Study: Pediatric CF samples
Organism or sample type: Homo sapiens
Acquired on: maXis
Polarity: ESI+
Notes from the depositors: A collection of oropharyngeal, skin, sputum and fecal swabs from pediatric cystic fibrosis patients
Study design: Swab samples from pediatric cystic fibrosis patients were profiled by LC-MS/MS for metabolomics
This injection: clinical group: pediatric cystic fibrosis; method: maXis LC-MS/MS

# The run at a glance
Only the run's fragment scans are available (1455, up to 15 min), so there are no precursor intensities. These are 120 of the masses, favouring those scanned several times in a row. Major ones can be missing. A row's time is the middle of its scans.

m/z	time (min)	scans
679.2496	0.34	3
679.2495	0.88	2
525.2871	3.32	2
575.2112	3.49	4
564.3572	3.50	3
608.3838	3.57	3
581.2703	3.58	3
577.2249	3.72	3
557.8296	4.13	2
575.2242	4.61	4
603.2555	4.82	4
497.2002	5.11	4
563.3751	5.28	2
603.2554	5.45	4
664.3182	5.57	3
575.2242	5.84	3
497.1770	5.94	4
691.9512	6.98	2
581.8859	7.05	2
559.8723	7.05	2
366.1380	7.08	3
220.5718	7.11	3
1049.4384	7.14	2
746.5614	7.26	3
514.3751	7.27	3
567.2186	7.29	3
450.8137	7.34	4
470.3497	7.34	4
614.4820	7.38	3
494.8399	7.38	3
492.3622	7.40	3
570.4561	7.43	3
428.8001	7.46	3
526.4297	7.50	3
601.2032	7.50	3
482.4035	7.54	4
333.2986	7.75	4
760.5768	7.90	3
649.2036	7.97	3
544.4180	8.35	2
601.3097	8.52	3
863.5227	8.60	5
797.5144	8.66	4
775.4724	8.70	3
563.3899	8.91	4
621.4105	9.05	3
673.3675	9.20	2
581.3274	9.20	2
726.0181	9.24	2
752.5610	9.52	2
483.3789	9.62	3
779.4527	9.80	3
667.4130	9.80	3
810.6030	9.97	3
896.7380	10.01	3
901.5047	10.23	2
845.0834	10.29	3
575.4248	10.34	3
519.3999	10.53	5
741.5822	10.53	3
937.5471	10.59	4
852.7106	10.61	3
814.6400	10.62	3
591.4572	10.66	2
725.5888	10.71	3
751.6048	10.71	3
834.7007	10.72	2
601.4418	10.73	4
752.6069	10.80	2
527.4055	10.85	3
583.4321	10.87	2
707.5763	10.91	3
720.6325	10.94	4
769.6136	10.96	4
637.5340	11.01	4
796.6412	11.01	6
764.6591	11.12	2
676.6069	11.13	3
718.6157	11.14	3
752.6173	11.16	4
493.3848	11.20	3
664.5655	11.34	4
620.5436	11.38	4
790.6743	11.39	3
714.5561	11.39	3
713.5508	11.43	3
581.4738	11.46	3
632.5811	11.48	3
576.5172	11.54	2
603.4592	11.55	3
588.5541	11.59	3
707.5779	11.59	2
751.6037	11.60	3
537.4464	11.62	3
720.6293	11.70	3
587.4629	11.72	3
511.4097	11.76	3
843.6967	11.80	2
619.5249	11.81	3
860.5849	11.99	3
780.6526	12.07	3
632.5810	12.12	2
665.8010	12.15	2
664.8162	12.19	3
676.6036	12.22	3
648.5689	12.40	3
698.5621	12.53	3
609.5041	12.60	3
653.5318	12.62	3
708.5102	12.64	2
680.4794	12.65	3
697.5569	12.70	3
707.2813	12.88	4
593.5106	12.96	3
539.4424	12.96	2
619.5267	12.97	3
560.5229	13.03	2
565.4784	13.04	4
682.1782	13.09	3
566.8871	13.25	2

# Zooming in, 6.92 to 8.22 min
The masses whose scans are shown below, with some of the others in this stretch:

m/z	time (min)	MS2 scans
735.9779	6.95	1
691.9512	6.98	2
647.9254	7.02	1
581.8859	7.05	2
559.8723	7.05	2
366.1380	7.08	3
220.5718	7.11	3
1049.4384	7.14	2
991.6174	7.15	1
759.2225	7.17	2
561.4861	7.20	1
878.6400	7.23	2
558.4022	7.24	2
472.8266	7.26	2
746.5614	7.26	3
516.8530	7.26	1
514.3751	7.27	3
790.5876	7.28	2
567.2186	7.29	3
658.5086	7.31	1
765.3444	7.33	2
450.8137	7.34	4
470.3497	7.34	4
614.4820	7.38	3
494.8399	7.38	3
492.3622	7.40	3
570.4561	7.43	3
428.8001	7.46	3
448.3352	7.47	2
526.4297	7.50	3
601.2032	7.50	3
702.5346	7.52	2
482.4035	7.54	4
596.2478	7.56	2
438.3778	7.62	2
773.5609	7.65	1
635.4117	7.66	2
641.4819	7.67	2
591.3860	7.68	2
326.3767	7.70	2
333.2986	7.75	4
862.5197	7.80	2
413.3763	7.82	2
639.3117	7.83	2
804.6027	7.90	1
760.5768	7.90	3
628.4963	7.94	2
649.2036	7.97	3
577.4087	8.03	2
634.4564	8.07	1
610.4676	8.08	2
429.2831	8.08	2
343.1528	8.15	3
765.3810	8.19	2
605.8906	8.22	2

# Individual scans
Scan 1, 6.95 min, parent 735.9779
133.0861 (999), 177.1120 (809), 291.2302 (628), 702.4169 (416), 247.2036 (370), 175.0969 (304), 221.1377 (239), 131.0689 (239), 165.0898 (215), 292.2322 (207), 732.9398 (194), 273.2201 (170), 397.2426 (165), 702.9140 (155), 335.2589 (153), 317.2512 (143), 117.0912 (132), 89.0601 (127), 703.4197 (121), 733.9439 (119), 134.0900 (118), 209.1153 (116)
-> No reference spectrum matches. No formula scored well. Fragments with one fitting formula: 133.0861 C6H13O3+, 117.0912 C6H13O2+, 89.0601 C4H9O2+. Commonly read as 133.0861 (polyethylene glycol unit), though other structures fit.

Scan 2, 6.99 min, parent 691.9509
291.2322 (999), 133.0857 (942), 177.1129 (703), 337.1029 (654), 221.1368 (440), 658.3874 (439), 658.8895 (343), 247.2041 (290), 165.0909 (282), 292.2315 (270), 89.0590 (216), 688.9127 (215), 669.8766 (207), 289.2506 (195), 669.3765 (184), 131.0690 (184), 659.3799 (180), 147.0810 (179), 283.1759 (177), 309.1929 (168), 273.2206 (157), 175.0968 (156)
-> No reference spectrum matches. No formula scored well. Fragments with one fitting formula: 133.0857 C6H13O3+, 89.0590 C4H9O2+. Commonly read as 133.0857 (polyethylene glycol unit), 89.0590 (polyethylene glycol unit), though other structures fit.

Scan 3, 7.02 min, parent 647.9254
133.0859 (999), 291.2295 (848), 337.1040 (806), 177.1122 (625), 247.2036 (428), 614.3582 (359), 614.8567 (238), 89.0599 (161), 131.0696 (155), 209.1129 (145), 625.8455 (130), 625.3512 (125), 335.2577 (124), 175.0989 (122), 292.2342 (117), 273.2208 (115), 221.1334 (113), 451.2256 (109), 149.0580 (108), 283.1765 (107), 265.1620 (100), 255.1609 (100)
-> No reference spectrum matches. No formula scored well. Fragments with one fitting formula: 133.0859 C6H13O3+, 89.0599 C4H9O2+. Commonly read as 133.0859 (polyethylene glycol unit), 89.0599 (polyethylene glycol unit), though other structures fit.

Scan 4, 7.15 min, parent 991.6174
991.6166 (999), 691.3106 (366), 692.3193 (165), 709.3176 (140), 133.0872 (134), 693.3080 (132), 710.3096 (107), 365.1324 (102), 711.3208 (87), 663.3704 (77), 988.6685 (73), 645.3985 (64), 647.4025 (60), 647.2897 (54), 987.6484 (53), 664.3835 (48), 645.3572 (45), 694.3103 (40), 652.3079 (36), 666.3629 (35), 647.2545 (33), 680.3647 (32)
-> Ion formula probably C49H92NaO18+. This ion alone may not settle the call.

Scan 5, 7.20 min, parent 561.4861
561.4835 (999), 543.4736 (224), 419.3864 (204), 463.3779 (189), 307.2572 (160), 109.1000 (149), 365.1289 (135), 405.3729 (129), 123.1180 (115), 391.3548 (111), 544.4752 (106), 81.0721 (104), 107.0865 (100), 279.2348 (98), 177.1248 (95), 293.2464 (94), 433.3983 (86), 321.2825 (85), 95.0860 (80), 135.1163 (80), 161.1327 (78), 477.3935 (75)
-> Ion formula probably C36H65O4+.

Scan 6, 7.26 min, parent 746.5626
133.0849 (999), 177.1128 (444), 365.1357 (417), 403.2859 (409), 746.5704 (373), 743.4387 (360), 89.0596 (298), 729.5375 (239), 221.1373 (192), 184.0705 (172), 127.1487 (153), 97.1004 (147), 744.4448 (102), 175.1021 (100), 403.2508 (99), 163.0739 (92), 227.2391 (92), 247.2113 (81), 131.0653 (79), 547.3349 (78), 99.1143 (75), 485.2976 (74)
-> Ion formula C37H80NO13+; adduct and structure open. Likely class: Organooxygen compounds.
Peak formulas, by exact mass:
- m/z 729.5375 C37H77O13+
- m/z 403.2859 C28H37NO+•
- m/z 221.1373 C10H21O5+
- m/z 163.0739 C10H11O2+
- m/z 133.0849 C6H13O3+
- m/z 127.1487 C9H19+
- m/z 97.1004 C7H13+
- m/z 89.0596 C4H9O2+

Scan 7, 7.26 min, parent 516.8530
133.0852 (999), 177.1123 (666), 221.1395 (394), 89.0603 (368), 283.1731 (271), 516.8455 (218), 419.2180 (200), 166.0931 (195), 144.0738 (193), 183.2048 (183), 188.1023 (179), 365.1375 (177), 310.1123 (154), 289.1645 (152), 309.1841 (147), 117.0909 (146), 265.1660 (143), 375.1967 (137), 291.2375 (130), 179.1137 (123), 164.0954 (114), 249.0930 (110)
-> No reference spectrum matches. No formula scored well. Fragments with one fitting formula: 117.0909 C6H13O2+, 89.0603 C4H9O2+. Commonly read as 89.0603 (polyethylene glycol unit), though other structures fit.

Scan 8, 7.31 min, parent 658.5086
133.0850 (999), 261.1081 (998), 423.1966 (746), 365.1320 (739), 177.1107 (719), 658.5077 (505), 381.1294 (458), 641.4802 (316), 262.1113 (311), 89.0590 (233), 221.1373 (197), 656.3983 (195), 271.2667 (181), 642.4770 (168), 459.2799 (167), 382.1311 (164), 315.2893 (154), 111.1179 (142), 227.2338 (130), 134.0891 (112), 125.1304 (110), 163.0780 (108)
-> C33H72NO11+; most likely C33H68O11 as [M+NH4]+. No structure assigned. Much of the strong signal is not assigned to this ion.

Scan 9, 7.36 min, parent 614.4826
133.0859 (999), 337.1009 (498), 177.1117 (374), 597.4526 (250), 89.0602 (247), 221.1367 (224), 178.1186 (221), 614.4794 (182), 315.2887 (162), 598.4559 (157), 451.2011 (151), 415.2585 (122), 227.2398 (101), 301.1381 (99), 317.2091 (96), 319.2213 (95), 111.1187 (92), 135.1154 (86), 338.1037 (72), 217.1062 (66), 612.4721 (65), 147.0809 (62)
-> C31H68NO10+; most likely C31H64O10 as [M+NH4]+. No structure assigned. Likely class: Organooxygen compounds.
Peak formulas, by exact mass:
- m/z 597.4526 C31H65O10+
- m/z 317.2091 C20H29O3+
- m/z 315.2887 C19H39O3+
- m/z 221.1367 C10H21O5+
- m/z 217.1062 C10H17O5+
- m/z 177.1117 C8H17O4+
- m/z 147.0809 C10H11O+
- m/z 133.0859 C6H13O3+
- m/z 89.0602 C4H9O2+

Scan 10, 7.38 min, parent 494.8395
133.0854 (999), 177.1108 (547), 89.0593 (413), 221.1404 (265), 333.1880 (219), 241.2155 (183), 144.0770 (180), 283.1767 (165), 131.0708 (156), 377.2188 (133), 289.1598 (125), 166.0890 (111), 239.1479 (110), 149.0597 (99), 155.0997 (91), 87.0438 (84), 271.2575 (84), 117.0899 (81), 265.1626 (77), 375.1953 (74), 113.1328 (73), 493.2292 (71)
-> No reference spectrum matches. No formula scored well. Fragments with one fitting formula: 113.1328 C8H17+, 89.0593 C4H9O2+, 87.0438 C4H7O2+. Commonly read as 89.0593 (polyethylene glycol unit), though other structures fit.

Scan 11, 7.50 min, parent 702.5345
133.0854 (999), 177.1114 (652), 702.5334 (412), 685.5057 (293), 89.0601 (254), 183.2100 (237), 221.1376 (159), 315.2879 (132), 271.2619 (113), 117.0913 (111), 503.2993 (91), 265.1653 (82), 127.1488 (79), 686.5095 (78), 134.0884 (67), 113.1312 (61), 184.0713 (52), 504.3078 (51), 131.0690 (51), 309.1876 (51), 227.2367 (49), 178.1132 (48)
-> C35H76NO12+; most likely C35H72O12 as [M+NH4]+. No structure assigned.
Peak formulas, by exact mass:
- m/z 702.5334 C35H76NO12+ (precursor)
- m/z 685.5057 C35H73O12+
- m/z 315.2879 C19H39O3+
- m/z 271.2619 C17H35O2+
- m/z 227.2367 C15H31O+
- m/z 221.1376 C10H21O5+
- m/z 183.2100 C13H27+
- m/z 177.1114 C8H17O4+
- m/z 133.0854 C6H13O3+
- m/z 131.0690 C6H11O3+
- m/z 117.0913 C6H13O2+
- m/z 113.1312 C8H17+
- m/z 89.0601 C4H9O2+
Structure candidates for C35H72O12 [M+NH4]+, most likely first:
- 32% CCCCCCCCCCCCCOCCOCCOCCOCCOCCOCCOCCOCCOCCOCCOCCO
- 4% CC(C)CCCCCCCCCCOCCOCCOCCOCCOCCOCCOCCOCCOCCOCCOCCO
- 64% none of these

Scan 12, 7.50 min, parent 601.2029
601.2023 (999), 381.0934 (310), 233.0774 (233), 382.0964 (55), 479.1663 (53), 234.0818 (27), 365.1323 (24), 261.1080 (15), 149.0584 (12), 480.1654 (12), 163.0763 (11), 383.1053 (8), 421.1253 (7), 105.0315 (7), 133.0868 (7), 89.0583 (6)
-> Ion formula probably C32H34NaO10+. This scan alone may not settle the call.
Peak formulas, by exact mass:
- m/z 601.2023 C32H34NaO10+ (precursor)
- m/z 381.0934 C19H18NaO7+
- m/z 365.1323 C29H17+
- m/z 261.1080 C13H18NaO4+
- m/z 233.0774 C11H14NaO4+

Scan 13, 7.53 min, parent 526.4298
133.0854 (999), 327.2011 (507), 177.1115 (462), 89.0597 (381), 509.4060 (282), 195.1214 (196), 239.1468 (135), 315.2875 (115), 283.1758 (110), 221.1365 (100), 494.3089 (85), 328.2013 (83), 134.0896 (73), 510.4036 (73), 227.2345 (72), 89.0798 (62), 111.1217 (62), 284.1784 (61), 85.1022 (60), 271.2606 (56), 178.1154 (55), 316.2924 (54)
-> C27H60NO8+; most likely C27H56O8 as [M+NH4]+. No structure assigned.
Peak formulas, by exact mass:
- m/z 509.4060 C27H57O8+
- m/z 327.2011 C14H31O8+
- m/z 283.1758 C12H27O7+
- m/z 195.1214 C8H19O5+
Structure candidates for C27H56O8 [M+NH4]+, most likely first:
- 17% CCCCCCCCCCCCCOCCOCCOCCOCCOCCOCCOCCO
- 9% CCCCCCCCCCCC(C)OCCOCCOCCOCCOCCOCCOCCO (in silico)
- 74% none of these

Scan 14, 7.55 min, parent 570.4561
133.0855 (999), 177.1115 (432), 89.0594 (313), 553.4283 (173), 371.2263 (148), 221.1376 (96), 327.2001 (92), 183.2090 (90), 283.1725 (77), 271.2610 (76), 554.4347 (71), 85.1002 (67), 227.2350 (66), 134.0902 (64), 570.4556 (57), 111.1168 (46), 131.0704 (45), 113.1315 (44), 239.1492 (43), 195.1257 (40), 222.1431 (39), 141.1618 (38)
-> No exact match. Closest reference: Polidocanol, CCCCCCCCCCCCOCCOCCOCCOCCOCCOCCOCCOCCOCCO ([M+NH4]+ 600.4681), shifted by -30.0106 (-CH2O). 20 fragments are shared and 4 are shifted. Likely C29H60O9, observed as [M+NH4]+. The link is tentative.
Peak formulas, by exact mass:
- m/z 570.4556 C29H64NO9+ (precursor)
- m/z 553.4283 C29H61O9+
- m/z 327.2001 C14H31O8+
- m/z 271.2610 C17H35O2+
- m/z 239.1492 C10H23O6+
- m/z 221.1376 C10H21O5+
- m/z 177.1115 C8H17O4+
- m/z 133.0855 C6H13O3+
- m/z 131.0704 C6H11O3+
- m/z 113.1315 C8H17+
- m/z 111.1168 C8H15+
- m/z 89.0594 C4H9O2+
- m/z 85.1002 C6H13+

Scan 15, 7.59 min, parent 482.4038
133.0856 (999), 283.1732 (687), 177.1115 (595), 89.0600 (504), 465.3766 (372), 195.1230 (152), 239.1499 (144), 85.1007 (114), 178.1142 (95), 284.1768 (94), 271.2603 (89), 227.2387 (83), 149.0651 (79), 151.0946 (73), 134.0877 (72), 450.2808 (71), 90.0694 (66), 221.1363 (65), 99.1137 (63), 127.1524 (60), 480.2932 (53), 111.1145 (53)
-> C25H56NO7+; most likely C25H52O7 as [M+NH4]+. No structure assigned.
Peak formulas, by exact mass:
- m/z 465.3766 C25H53O7+
- m/z 283.1732 C12H27O7+
- m/z 195.1230 C8H19O5+
- m/z 85.1007 C6H13+

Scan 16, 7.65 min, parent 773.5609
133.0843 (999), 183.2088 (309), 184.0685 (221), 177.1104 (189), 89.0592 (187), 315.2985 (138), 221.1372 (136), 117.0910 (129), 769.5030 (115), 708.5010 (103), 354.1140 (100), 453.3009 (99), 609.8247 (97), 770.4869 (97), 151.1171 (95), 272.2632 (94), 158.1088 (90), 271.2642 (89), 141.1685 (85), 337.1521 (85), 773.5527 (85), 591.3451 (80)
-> Ion formula probably C39H81O14+. This scan alone may not settle the call. Much of the strong signal is not assigned to this ion.

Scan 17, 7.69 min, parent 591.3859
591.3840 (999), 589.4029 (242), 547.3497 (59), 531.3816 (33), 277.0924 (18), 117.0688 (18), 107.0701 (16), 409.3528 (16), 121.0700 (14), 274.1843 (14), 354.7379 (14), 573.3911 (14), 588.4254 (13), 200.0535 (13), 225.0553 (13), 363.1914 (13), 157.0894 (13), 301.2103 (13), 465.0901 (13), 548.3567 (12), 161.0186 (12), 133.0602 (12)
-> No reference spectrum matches. No formula scored well. Fragments with one fitting formula: 117.0688 C9H9+, 107.0701 C4H11O3+.

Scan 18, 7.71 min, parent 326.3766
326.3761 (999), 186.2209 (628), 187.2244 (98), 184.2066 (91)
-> [M]+ of C22H48N: Didecyl-dimethylammonium, CCCCCCCCCC[N+](C)(C)CCCCCCCCCC, or an isomer much like it.
Peak formulas, by exact mass:
- m/z 326.3761 C22H48N+ (precursor)
- m/z 186.2209 C12H28N+

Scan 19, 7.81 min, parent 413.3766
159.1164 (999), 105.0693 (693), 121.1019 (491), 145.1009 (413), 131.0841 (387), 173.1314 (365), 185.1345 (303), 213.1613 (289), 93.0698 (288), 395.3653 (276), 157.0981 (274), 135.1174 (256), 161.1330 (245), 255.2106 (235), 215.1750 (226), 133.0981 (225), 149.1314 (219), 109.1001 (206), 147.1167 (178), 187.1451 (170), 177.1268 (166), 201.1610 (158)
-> Ion formula C29H49O+; adduct and structure open.
Peak formulas, by exact mass:
- m/z 395.3653 C29H47+
- m/z 255.2106 C19H27+
- m/z 177.1268 C12H17O+
- m/z 173.1314 C13H17+
- m/z 161.1330 C12H17+
- m/z 159.1164 C12H15+
- m/z 149.1314 C11H17+
- m/z 147.1167 C11H15+
- m/z 145.1009 C11H13+
- m/z 135.1174 C10H15+
- m/z 109.1001 C8H13+
- m/z 105.0693 C8H9+
- m/z 93.0698 C7H9+

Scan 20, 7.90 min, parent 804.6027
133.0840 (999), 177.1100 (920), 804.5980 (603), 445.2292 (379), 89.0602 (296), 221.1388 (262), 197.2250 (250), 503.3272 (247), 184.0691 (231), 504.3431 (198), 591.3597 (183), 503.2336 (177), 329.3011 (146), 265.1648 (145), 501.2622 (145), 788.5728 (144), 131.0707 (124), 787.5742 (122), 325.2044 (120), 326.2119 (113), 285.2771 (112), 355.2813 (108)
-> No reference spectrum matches. No formula scored well. Precursor loses NH3 to 787.5742. Fragments with one fitting formula: 131.0707 C6H11O3+, 89.0602 C4H9O2+. Commonly read as 89.0602 (polyethylene glycol unit), though other structures fit.

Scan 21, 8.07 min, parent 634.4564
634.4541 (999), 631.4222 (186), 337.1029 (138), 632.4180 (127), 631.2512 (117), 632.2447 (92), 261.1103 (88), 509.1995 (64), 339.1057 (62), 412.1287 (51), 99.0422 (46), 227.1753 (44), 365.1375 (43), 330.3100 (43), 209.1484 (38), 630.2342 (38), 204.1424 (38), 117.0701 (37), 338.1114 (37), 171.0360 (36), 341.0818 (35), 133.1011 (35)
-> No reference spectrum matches. No formula scored well. Fragments with one fitting formula: 133.1011 C10H13+, 117.0701 C9H9+.

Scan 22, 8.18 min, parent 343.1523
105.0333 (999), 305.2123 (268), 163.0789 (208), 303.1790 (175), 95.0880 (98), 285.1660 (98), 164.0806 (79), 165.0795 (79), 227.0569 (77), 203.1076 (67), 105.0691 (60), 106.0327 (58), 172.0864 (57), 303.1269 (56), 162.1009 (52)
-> C20H23O5+; most likely C20H22O5 as [M+H]+. No structure assigned.
Peak formulas, by exact mass:
- m/z 105.0691 C8H9+
- m/z 105.0333 C7H5O+
Structure candidates for C20H22O5 [M+H]+, most likely first:
- 43% Di(propylene glycol) dibenzoate, CC(COCC(C)OC(=O)c1ccccc1)OC(=O)c1ccccc1
- 8% 2-(2-benzoyloxypropoxy)propyl benzoate, CC(COC(=O)c1ccccc1)OCC(C)OC(=O)c1ccccc1
- 49% none of these

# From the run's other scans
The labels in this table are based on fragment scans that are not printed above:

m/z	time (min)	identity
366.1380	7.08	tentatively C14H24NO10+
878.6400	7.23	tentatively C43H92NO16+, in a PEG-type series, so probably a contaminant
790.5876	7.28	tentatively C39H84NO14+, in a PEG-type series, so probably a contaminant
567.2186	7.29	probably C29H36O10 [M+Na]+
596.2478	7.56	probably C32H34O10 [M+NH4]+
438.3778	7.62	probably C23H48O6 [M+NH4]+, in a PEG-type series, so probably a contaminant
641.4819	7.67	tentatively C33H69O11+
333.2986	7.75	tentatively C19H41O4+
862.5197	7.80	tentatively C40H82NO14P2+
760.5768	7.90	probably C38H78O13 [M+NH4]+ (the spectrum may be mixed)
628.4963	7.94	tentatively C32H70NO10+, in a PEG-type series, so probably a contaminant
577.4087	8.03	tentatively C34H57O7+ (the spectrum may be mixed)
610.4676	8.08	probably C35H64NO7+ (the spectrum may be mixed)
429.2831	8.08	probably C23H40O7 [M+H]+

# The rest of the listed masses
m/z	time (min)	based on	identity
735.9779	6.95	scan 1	unassigned
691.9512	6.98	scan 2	unassigned
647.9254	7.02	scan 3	unassigned
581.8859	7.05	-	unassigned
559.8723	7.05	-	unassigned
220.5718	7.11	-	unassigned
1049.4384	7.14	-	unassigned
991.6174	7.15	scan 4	tentatively C49H92NaO18+
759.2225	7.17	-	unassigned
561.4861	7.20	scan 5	tentatively C36H65O4+
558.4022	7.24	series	likely a PEG-type polymer or detergent, one of a series with steps of C2H4O
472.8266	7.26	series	likely a PEG-type polymer or detergent, one of a series with steps of C2H4O
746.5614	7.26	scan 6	C37H80NO13+, in a PEG-type series, so probably a contaminant
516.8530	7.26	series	likely a PEG-type polymer or detergent, one of a series with steps of C2H4O
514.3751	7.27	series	likely a PEG-type polymer or detergent, one of a series with steps of C2H4O
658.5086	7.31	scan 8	probably C33H68O11 [M+NH4]+ (the spectrum may be mixed), in a PEG-type series, so probably a contaminant
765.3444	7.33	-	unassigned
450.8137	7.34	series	likely a PEG-type polymer or detergent, one of a series with steps of C2H4O
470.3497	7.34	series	likely a PEG-type polymer or detergent, one of a series with steps of C2H4O
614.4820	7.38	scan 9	probably C31H64O10 [M+NH4]+, in a PEG-type series, so probably a contaminant
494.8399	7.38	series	likely a PEG-type polymer or detergent, one of a series with steps of C2H4O
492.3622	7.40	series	likely a PEG-type polymer or detergent, one of a series with steps of C2H4O
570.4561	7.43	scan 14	probably C29H60O9 [M+NH4]+, in a PEG-type series, so probably a contaminant
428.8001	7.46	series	likely a PEG-type polymer or detergent, one of a series with steps of C2H4O
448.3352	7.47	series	likely a PEG-type polymer or detergent, one of a series with steps of C2H4O
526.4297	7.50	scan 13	probably C27H56O8 [M+NH4]+, in a PEG-type series, so probably a contaminant
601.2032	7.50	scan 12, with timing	probably [M+Na]+ of the molecule that gives 596.2478 (C32H34O10)
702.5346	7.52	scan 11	probably C35H72O12 [M+NH4]+, in a PEG-type series, so probably a contaminant
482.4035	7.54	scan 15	probably C25H52O7 [M+NH4]+, in a PEG-type series, so probably a contaminant
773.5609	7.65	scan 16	tentatively C39H81O14+ (the spectrum may be mixed)
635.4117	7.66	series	likely a PEG-type polymer or detergent, one of a series with steps of C2H4O
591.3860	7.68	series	likely a PEG-type polymer or detergent, one of a series with steps of C2H4O
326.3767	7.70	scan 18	Didecyl-dimethylammonium or an isomer, C22H48N [M]+, usually a lab contaminant
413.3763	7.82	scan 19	C29H49O+
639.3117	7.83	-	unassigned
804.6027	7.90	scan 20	unassigned
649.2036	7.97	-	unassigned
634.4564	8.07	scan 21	unassigned
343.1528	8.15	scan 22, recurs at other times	probably C20H22O5 [M+H]+ (perhaps background, or a peak's tail)
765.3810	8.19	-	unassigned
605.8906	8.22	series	likely a PEG-type polymer or detergent, one of a series with steps of C2H4O

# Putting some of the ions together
- At 7.56 min, 2 masses probably come from one molecule, C32H34O10: 596.2478 [M+NH4]+ and 601.2032 [M+Na]+.